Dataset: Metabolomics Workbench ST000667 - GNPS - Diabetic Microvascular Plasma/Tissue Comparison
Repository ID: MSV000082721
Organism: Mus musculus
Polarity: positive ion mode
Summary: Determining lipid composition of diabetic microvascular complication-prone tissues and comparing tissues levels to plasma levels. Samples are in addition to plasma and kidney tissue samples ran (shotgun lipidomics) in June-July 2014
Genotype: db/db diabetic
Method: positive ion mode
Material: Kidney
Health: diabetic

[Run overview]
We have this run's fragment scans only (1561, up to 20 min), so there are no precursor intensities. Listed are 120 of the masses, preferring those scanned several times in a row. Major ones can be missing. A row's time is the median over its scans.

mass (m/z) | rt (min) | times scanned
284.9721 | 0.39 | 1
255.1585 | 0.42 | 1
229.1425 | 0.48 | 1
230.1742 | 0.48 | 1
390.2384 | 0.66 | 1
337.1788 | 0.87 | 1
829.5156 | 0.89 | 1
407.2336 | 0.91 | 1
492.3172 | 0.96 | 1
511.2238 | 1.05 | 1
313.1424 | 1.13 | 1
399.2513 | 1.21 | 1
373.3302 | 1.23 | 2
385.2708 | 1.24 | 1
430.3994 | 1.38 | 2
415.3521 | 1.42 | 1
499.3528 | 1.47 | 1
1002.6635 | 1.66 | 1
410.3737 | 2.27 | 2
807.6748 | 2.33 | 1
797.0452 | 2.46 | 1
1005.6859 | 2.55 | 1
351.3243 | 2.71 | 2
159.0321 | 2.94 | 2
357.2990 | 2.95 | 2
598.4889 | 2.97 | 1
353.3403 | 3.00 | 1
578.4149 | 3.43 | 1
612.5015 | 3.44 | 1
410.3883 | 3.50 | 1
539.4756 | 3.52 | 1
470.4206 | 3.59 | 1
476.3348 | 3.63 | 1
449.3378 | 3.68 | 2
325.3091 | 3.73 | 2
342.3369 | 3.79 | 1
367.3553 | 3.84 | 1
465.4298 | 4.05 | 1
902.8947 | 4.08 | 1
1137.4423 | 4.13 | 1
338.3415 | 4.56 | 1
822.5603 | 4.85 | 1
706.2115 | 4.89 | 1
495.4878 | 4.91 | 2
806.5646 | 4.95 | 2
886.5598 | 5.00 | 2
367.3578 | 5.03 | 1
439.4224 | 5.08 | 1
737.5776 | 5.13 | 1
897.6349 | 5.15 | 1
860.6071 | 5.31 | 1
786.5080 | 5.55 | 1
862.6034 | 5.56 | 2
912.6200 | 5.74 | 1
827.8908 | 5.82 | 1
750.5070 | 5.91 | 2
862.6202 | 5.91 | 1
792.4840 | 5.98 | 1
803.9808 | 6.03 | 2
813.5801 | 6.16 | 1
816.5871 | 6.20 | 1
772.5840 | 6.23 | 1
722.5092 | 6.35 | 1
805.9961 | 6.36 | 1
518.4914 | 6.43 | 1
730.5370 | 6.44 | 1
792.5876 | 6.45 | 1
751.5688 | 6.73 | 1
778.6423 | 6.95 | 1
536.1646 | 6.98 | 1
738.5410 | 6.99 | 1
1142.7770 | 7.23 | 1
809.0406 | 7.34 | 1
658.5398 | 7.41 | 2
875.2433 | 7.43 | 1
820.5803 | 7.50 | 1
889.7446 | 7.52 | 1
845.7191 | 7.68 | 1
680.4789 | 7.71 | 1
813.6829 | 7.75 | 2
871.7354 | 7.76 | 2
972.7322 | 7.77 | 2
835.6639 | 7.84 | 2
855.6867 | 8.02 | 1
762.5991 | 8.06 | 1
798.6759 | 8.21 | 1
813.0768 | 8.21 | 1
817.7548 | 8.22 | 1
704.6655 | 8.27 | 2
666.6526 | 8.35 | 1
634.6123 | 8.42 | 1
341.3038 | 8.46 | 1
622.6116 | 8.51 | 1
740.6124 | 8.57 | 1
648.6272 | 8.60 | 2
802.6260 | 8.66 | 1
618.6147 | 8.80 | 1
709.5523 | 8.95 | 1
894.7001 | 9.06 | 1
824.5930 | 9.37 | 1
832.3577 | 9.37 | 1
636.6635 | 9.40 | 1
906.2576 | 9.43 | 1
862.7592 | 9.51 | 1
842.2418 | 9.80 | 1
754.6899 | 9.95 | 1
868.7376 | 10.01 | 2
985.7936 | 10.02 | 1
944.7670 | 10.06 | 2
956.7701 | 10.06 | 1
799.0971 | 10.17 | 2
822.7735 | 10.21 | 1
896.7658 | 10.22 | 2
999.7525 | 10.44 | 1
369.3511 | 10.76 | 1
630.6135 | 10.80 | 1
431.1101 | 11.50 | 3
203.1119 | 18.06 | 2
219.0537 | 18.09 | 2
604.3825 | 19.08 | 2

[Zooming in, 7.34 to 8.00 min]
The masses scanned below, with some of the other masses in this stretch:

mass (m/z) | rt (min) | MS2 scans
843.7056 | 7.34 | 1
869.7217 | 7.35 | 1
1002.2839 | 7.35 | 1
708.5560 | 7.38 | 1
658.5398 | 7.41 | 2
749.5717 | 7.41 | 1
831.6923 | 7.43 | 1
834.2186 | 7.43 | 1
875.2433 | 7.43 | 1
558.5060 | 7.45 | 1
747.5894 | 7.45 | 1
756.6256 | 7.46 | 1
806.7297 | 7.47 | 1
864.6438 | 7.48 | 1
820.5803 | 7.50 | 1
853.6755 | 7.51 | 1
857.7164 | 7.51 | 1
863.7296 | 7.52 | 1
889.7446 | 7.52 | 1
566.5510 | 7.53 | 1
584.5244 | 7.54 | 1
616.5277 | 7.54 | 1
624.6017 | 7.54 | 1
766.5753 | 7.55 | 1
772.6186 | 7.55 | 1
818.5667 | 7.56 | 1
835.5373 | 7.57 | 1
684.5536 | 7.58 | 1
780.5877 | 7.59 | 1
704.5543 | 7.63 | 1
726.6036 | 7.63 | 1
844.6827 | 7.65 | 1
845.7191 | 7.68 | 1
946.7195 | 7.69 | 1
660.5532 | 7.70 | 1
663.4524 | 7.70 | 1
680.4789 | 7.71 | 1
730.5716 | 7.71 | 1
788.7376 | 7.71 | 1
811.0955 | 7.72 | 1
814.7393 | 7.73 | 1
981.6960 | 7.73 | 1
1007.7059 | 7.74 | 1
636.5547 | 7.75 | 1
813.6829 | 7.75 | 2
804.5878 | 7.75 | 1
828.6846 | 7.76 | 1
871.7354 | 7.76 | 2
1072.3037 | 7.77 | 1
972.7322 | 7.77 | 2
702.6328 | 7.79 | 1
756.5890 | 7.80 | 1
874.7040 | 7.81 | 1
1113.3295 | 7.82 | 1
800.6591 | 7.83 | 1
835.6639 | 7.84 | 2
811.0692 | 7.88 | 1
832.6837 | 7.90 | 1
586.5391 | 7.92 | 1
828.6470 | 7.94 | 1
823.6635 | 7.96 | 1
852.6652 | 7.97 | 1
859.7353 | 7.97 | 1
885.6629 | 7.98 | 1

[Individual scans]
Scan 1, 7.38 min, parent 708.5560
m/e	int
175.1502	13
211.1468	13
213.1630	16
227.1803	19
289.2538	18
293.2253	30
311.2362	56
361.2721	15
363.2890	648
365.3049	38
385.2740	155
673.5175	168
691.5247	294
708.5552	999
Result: Level 3: DG 20:3_22:6 | C45H70O5 | [M+NH4]+.
Fragment ions:
  m/z 293.2253 C22H29+
  m/z 311.2362 C22H31O+
  m/z 363.2890 C23H39O3+
  m/z 365.3049 C23H41O3+
  m/z 385.2740 C25H37O3+
  m/z 673.5175 C45H69O4+ (H2O + NH3 lost)
  m/z 708.5552 precursor

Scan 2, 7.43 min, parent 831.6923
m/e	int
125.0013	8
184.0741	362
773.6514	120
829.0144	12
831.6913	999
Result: Probably SM 42:1;O3, C47H95N2O7P, as [M+H]+. Another ion of the same compound would help confirm this. Confidence 0.86.
Fragment ions:
  m/z 184.0741 C5H15NO4P+
  m/z 773.6514 C44H90N2O6P+ (C3H6O lost)
  m/z 831.6913 precursor

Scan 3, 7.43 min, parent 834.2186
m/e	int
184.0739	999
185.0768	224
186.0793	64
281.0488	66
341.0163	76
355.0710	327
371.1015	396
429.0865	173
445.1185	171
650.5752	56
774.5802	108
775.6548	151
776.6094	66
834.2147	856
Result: Likely siloxane background ion. This scan alone may not settle the call. Confidence 0.93.

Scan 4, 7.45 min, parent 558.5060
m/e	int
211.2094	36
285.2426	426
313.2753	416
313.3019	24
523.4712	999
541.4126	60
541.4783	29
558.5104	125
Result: DG 14:0_16:0, C33H64O5, [M+NH4]+; diacylglycerol by its class-specific fragments.
Fragment ions:
  m/z 285.2426 C17H33O3+
  m/z 313.2753 C19H37O3+
  m/z 523.4712 C33H63O4+ (H2O + NH3 lost)
  m/z 558.5104 precursor

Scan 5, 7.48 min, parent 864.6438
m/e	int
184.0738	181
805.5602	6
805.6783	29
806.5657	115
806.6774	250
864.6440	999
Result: [M+H]+ of PC 42:5, C50H90NO8P (rule-based lipid annotation). Only the total of carbons and double bonds is known.
Fragment ions:
  m/z 184.0738 C5H15NO4P+
  m/z 806.5657 C46H81NO8P+ (C4H10 lost)
  m/z 864.6440 precursor

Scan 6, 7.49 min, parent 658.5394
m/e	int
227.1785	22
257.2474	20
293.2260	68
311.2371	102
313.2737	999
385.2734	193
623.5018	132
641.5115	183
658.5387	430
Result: Fragments are those of a diacylglycerol. Mass fits DG 16:0_22:6, C41H68O5, as [M+NH4]+.
Fragment ions:
  m/z 293.2260 C22H29+
  m/z 311.2371 C22H31O+
  m/z 313.2737 C19H37O3+
  m/z 385.2734 C25H37O3+
  m/z 623.5018 C41H67O4+ (H2O + NH3 lost)
  m/z 641.5115 C41H69O5+ (NH3 lost)
  m/z 658.5387 precursor

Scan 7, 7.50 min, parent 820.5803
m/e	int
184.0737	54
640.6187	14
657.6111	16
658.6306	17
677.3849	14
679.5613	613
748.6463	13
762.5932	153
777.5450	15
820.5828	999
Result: Ion formula probably C47H83NO8P+. Confidence 0.88. Class: Glycerophospholipids.
Fragment ions:
  m/z 184.0737 C5H15NO4P+
  m/z 820.5828 precursor

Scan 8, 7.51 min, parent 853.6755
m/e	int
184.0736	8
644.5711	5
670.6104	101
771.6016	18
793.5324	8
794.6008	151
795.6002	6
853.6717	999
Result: Comes out with scan 2, and the two masses fit one molecule, C47H95N2O7P, as [M+H]+ there and [M+Na]+ here. [M+Na]+ of SM 42:1;O3, C47H95N2O7P. Confidence 0.95.
Fragment ions:
  m/z 794.6008 C44H86NNaO7P+ (C3H9N lost)
  m/z 795.6002 C43H85N2NaO7P+ (C4H10 lost)
  m/z 853.6717 precursor

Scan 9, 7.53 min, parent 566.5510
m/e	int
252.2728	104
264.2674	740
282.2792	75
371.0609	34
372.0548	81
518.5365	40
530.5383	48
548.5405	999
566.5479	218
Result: [M+H]+ of Cer 18:1;O2/18:0, C36H71NO3 (rule-based lipid annotation).
Fragment ions:
  m/z 264.2674 C18H34N+
  m/z 282.2792 C18H36NO+
  m/z 548.5405 C36H70NO2+ (H2O lost)
  m/z 566.5479 precursor

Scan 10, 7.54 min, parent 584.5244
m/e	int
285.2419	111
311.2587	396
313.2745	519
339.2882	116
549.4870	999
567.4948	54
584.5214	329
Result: Level 3: DG 16:0_16:1 | C35H66O5 | [M+NH4]+.
Fragment ions:
  m/z 285.2419 C17H33O3+
  m/z 311.2587 C19H35O3+
  m/z 313.2745 C19H37O3+
  m/z 339.2882 C21H39O3+
  m/z 549.4870 C35H65O4+ (H2O + NH3 lost)
  m/z 567.4948 C35H67O5+ (NH3 lost)
  m/z 584.5214 precursor

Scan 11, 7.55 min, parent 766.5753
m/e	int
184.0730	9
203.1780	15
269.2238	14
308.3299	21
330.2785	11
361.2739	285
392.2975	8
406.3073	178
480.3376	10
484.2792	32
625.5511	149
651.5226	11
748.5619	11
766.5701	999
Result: Composition C44H81NO7P+; not identified further. Confidence 0.98. Class: Glycerophospholipids.
Fragment ions:
  m/z 308.3299 C21H42N+
  m/z 330.2785 C22H36NO+
  m/z 361.2739 C23H37O3+
  m/z 406.3073 C21H45NO4P+
  m/z 766.5701 precursor

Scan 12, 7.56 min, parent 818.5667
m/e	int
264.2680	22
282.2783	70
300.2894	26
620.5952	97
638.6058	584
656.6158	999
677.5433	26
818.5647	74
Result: Ion formula probably C45H82NNaO8P+. This scan alone may not settle the call.

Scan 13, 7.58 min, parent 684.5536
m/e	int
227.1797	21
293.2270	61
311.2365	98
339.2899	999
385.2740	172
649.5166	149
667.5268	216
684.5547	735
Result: [M+NH4]+ of DG 18:1_22:6, C43H70O5 (rule-based lipid annotation).
Fragment ions:
  m/z 293.2270 C22H29+
  m/z 311.2365 C22H31O+
  m/z 339.2899 C21H39O3+
  m/z 385.2740 C25H37O3+
  m/z 649.5166 C43H69O4+ (H2O + NH3 lost)
  m/z 667.5268 C43H71O5+ (NH3 lost)
  m/z 684.5547 precursor

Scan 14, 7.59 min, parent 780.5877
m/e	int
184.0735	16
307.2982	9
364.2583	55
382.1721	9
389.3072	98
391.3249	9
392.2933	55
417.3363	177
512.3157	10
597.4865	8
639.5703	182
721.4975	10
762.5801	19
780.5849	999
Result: Composition C45H83NO7P+; not identified further. Confidence 0.99.
Fragment ions:
  m/z 184.0735 C5H15NO4P+
  m/z 307.2982 C21H39O+
  m/z 389.3072 C25H41O3+
  m/z 417.3363 C27H45O3+
  m/z 512.3157 C27H47NO6P+
  m/z 639.5703 C43H75O3+
  m/z 762.5801 C45H81NO6P+ (H2O lost)
  m/z 780.5849 precursor

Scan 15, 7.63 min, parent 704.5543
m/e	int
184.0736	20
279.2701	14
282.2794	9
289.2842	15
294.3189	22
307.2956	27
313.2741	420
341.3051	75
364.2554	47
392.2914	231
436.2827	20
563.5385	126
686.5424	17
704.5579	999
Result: Likely formula C39H78NO7P ([M+H]+, ion C39H79NO7P+). Confidence 0.99.
Fragment ions:
  m/z 184.0736 C5H15NO4P+
  m/z 313.2741 C19H37O3+
  m/z 341.3051 C21H41O3+
  m/z 392.2914 C20H43NO4P+
  m/z 436.2827 C21H43NO6P+
  m/z 563.5385 C37H71O3+
  m/z 704.5579 precursor

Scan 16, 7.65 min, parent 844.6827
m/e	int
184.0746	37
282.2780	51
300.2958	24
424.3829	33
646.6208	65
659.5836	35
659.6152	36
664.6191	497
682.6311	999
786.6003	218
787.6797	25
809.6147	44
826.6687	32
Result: Likely formula C48H93NO10 ([M+H]+, ion C48H94NO10+). Confidence 0.93.
Fragment ions:
  m/z 282.2780 C18H36NO+
  m/z 664.6191 C46H80O2+•
  m/z 682.6311 C42H84NO5+

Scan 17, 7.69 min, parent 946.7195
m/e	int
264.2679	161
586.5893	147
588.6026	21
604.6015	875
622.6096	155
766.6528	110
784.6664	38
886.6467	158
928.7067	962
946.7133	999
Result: Likely formula C52H99NO13 ([M+H]+, ion C52H100NO13+). Confidence 1.00. Class: Sphingolipids.
Fragment ions:
  m/z 264.2679 C18H34N+
  m/z 586.5893 C40H76NO+
  m/z 604.6015 C40H78NO2+
  m/z 622.6096 C40H80NO3+
  m/z 766.6528 C46H88NO7+
  m/z 928.7067 C52H98NO12+ (H2O lost)
  m/z 946.7133 precursor

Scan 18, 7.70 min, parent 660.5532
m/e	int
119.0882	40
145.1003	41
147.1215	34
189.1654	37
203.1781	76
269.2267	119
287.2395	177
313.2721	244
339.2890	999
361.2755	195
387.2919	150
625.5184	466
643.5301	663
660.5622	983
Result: Level 3: DG 38:5 | C41H70O5 | [M+NH4]+.
Fragment ions:
  m/z 145.1003 C11H13+
  m/z 269.2267 C20H29+
  m/z 287.2395 C20H31O+
  m/z 313.2721 C19H37O3+
  m/z 339.2890 C21H39O3+
  m/z 361.2755 C23H37O3+
  m/z 387.2919 C25H39O3+
  m/z 625.5184 C41H69O4+ (H2O + NH3 lost)
  m/z 643.5301 C41H71O5+ (NH3 lost)
  m/z 660.5622 precursor

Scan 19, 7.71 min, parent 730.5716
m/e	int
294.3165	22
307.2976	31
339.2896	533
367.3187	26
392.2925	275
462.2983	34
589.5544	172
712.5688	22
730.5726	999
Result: Likely formula C41H80NO7P ([M+H]+, ion C41H81NO7P+). Confidence 1.00. Class: Glycerophospholipids.
Fragment ions:
  m/z 294.3165 C20H40N+
  m/z 339.2896 C21H39O3+
  m/z 367.3187 C23H43O3+
  m/z 462.2983 C23H45NO6P+
  m/z 589.5544 C39H73O3+
  m/z 712.5688 C41H79NO6P+ (H2O lost)
  m/z 730.5726 precursor

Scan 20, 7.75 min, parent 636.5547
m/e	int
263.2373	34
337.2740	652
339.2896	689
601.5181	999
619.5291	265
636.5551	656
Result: diacylglycerol; DG 18:1_18:2; C39H70O5; [M+NH4]+.
Fragment ions:
  m/z 337.2740 C21H37O3+
  m/z 339.2896 C21H39O3+
  m/z 601.5181 C39H69O4+ (H2O + NH3 lost)
  m/z 619.5291 C39H71O5+ (NH3 lost)
  m/z 636.5551 precursor

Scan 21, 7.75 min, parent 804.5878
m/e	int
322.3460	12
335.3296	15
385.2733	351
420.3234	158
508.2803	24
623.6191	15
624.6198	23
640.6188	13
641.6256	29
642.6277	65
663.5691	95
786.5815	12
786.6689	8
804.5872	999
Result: Probably PE O-42:7, C47H82NO7P, as [M+H]+. Confidence 0.72.
Fragment ions:
  m/z 335.3296 C23H43O+
  m/z 420.3234 C22H47NO4P+
  m/z 508.2803 C27H43NO6P+
  m/z 641.6256 C44H81O2+
  m/z 804.5872 precursor

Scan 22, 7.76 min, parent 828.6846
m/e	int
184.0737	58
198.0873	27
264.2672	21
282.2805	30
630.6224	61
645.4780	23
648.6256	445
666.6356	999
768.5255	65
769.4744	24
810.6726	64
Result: Probably HexCer 42:2;O3, C48H91NO9, as [M+H]+. The selected precursor is its M+2 isotope peak. Confidence 0.74.

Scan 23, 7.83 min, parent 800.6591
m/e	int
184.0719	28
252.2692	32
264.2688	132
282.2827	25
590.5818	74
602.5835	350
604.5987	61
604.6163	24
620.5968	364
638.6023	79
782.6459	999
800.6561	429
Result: Likely formula C46H89NO9 ([M+H]+, ion C46H90NO9+). Confidence 1.00. Class: Fatty Acyls.
Fragment ions:
  m/z 264.2688 C18H34N+
  m/z 602.5835 C40H76NO2+
  m/z 620.5968 C40H78NO3+
  m/z 782.6459 C46H88NO8+ (H2O lost)
  m/z 800.6561 precursor

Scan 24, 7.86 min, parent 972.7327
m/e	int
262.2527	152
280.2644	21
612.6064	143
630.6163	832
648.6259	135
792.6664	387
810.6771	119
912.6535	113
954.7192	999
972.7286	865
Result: Tentatively the lipid Hex2Cer 42:2;O2 (C54H101NO13, [M+H]+). Confidence 0.56.
Fragment ions:
  m/z 262.2527 C18H32N+
  m/z 612.6064 C42H78NO+
  m/z 630.6163 C42H80NO2+
  m/z 648.6259 C42H82NO3+
  m/z 912.6535 C51H92O13+•
  m/z 954.7192 C54H100NO12+ (H2O lost)
  m/z 972.7286 precursor

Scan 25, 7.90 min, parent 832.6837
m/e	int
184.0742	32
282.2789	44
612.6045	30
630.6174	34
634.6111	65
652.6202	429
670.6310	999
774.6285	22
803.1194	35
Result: [M+H]+ of HexCer 41:0;O4, C47H93NO10. Confidence 0.95.
Fragment ions:
  m/z 282.2789 C18H36NO+
  m/z 634.6111 C41H80NO3+
  m/z 652.6202 C41H82NO4+
  m/z 670.6310 C41H84NO5+

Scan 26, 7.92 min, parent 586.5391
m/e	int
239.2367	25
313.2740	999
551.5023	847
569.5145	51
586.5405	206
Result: Lipid: DG 16:0_16:0 (C35H68O5, [M+NH4]+).
Fragment ions:
  m/z 313.2740 C19H37O3+
  m/z 551.5023 C35H67O4+ (H2O + NH3 lost)
  m/z 569.5145 C35H69O5+ (NH3 lost)
  m/z 586.5405 precursor

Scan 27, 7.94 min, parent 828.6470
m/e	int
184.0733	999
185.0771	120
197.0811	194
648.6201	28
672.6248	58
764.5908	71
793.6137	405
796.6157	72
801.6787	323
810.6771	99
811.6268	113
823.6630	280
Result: Ion formula probably C47H91NO8P+. Confidence 0.80. Class: Glycerophospholipids.
Fragment ions:
  m/z 184.0733 C5H15NO4P+
  m/z 197.0811 C10H13O4+
  m/z 764.5908 C45H83NO6P+
  m/z 793.6137 C47H86O7P+ (H2O + NH3 lost)
  m/z 811.6268 C47H88O8P+ (NH3 lost)

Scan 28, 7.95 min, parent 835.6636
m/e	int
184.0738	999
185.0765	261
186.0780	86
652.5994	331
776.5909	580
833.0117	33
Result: Composition C47H93N2NaO6P+; not identified further. Confidence 0.95. Class: Sphingolipids.
Fragment ions:
  m/z 776.5909 C44H84NNaO6P+ (C3H9N lost)

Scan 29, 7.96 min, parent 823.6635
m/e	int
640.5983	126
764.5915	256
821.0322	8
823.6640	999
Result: Likely formula C46H93N2O6P ([M+Na]+, ion C46H93N2NaO6P+). Confidence 0.99. Class: Sphingolipids.
Fragment ions:
  m/z 764.5915 C43H84NNaO6P+ (C3H9N lost)
  m/z 823.6640 precursor

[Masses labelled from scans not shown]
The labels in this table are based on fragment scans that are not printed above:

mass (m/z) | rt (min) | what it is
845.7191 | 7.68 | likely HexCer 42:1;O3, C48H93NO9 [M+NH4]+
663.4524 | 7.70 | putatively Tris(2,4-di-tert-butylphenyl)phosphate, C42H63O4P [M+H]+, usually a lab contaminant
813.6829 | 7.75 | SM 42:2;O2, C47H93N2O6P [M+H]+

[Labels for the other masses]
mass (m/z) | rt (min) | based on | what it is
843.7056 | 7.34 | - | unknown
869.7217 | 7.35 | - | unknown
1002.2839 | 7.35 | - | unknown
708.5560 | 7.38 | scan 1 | DG 20:3_22:6, C45H70O5 [M+NH4]+
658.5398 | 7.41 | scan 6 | DG 16:0_22:6, C41H68O5 [M+NH4]+
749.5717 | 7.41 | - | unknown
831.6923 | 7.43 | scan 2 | likely SM 42:1;O3, C47H95N2O7P [M+H]+
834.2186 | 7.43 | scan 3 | probably a siloxane background ion
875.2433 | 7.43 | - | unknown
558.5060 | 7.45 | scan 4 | DG 14:0_16:0, C33H64O5 [M+NH4]+
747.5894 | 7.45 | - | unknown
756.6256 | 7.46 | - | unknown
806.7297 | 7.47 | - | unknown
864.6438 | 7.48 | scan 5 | PC 42:5, C50H90NO8P [M+H]+
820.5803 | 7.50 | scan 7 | tentatively C47H83NO8P+
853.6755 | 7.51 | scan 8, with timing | probably [M+Na]+ of the molecule that gives 831.6923 (likely SM 42:1;O3)
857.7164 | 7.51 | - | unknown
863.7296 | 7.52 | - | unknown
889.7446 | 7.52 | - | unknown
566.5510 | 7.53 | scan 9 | Cer 18:1;O2/18:0, C36H71NO3 [M+H]+
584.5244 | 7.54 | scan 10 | DG 16:0_16:1, C35H66O5 [M+NH4]+
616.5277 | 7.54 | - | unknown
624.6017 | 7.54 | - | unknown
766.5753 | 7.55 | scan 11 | C44H81NO7P+
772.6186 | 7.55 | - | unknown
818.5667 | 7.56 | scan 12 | tentatively C45H82NNaO8P+
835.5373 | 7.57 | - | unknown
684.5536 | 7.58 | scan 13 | DG 18:1_22:6, C43H70O5 [M+NH4]+
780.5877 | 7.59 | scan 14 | C45H83NO7P+
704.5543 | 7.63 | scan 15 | probably C39H78NO7P [M+H]+
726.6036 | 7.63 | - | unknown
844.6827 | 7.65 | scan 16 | probably C48H93NO10 [M+H]+
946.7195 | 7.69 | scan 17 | probably C52H99NO13 [M+H]+
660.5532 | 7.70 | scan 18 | DG 38:5, C41H70O5 [M+NH4]+
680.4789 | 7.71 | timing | probably [M+NH4]+ of the molecule that gives 663.4524 (putatively Tris(2,4-di-tert-butylphenyl)phosphate), usually a lab contaminant
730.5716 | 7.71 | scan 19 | probably C41H80NO7P [M+H]+
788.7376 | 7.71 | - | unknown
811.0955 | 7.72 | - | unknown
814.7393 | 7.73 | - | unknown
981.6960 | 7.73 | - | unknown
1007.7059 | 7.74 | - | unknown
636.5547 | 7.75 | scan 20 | DG 18:1_18:2, C39H70O5 [M+NH4]+
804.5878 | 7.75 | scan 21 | likely PE O-42:7, C47H82NO7P [M+H]+
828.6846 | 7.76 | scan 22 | perhaps an isotope peak of C48H92NO9+
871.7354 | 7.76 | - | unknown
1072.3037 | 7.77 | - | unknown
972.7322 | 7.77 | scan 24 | tentatively Hex2Cer 42:2;O2, C54H101NO13 [M+H]+
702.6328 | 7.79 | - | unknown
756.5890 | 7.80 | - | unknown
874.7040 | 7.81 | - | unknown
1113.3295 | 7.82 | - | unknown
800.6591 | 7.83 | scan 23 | probably C46H89NO9 [M+H]+
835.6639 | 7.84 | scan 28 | C47H93N2NaO6P+
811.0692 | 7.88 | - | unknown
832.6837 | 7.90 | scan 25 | HexCer 41:0;O4, C47H93NO10 [M+H]+
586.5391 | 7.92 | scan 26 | DG 16:0_16:0, C35H68O5 [M+NH4]+
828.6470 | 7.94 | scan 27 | tentatively C47H91NO8P+
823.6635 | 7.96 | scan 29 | probably C46H93N2O6P [M+Na]+
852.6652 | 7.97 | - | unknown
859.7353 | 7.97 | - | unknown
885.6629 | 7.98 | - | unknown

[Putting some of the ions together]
- At 7.43 min, 2 masses probably come from one molecule, likely SM 42:1;O3 (C47H95N2O7P): 831.6923 [M+H]+ and 853.6755 [M+Na]+.
- At 7.70 min, 2 masses probably come from one molecule, putatively Tris(2,4-di-tert-butylphenyl)phosphate (C42H63O4P), usually a lab contaminant: 663.4524 [M+H]+ and 680.4789 [M+NH4]+.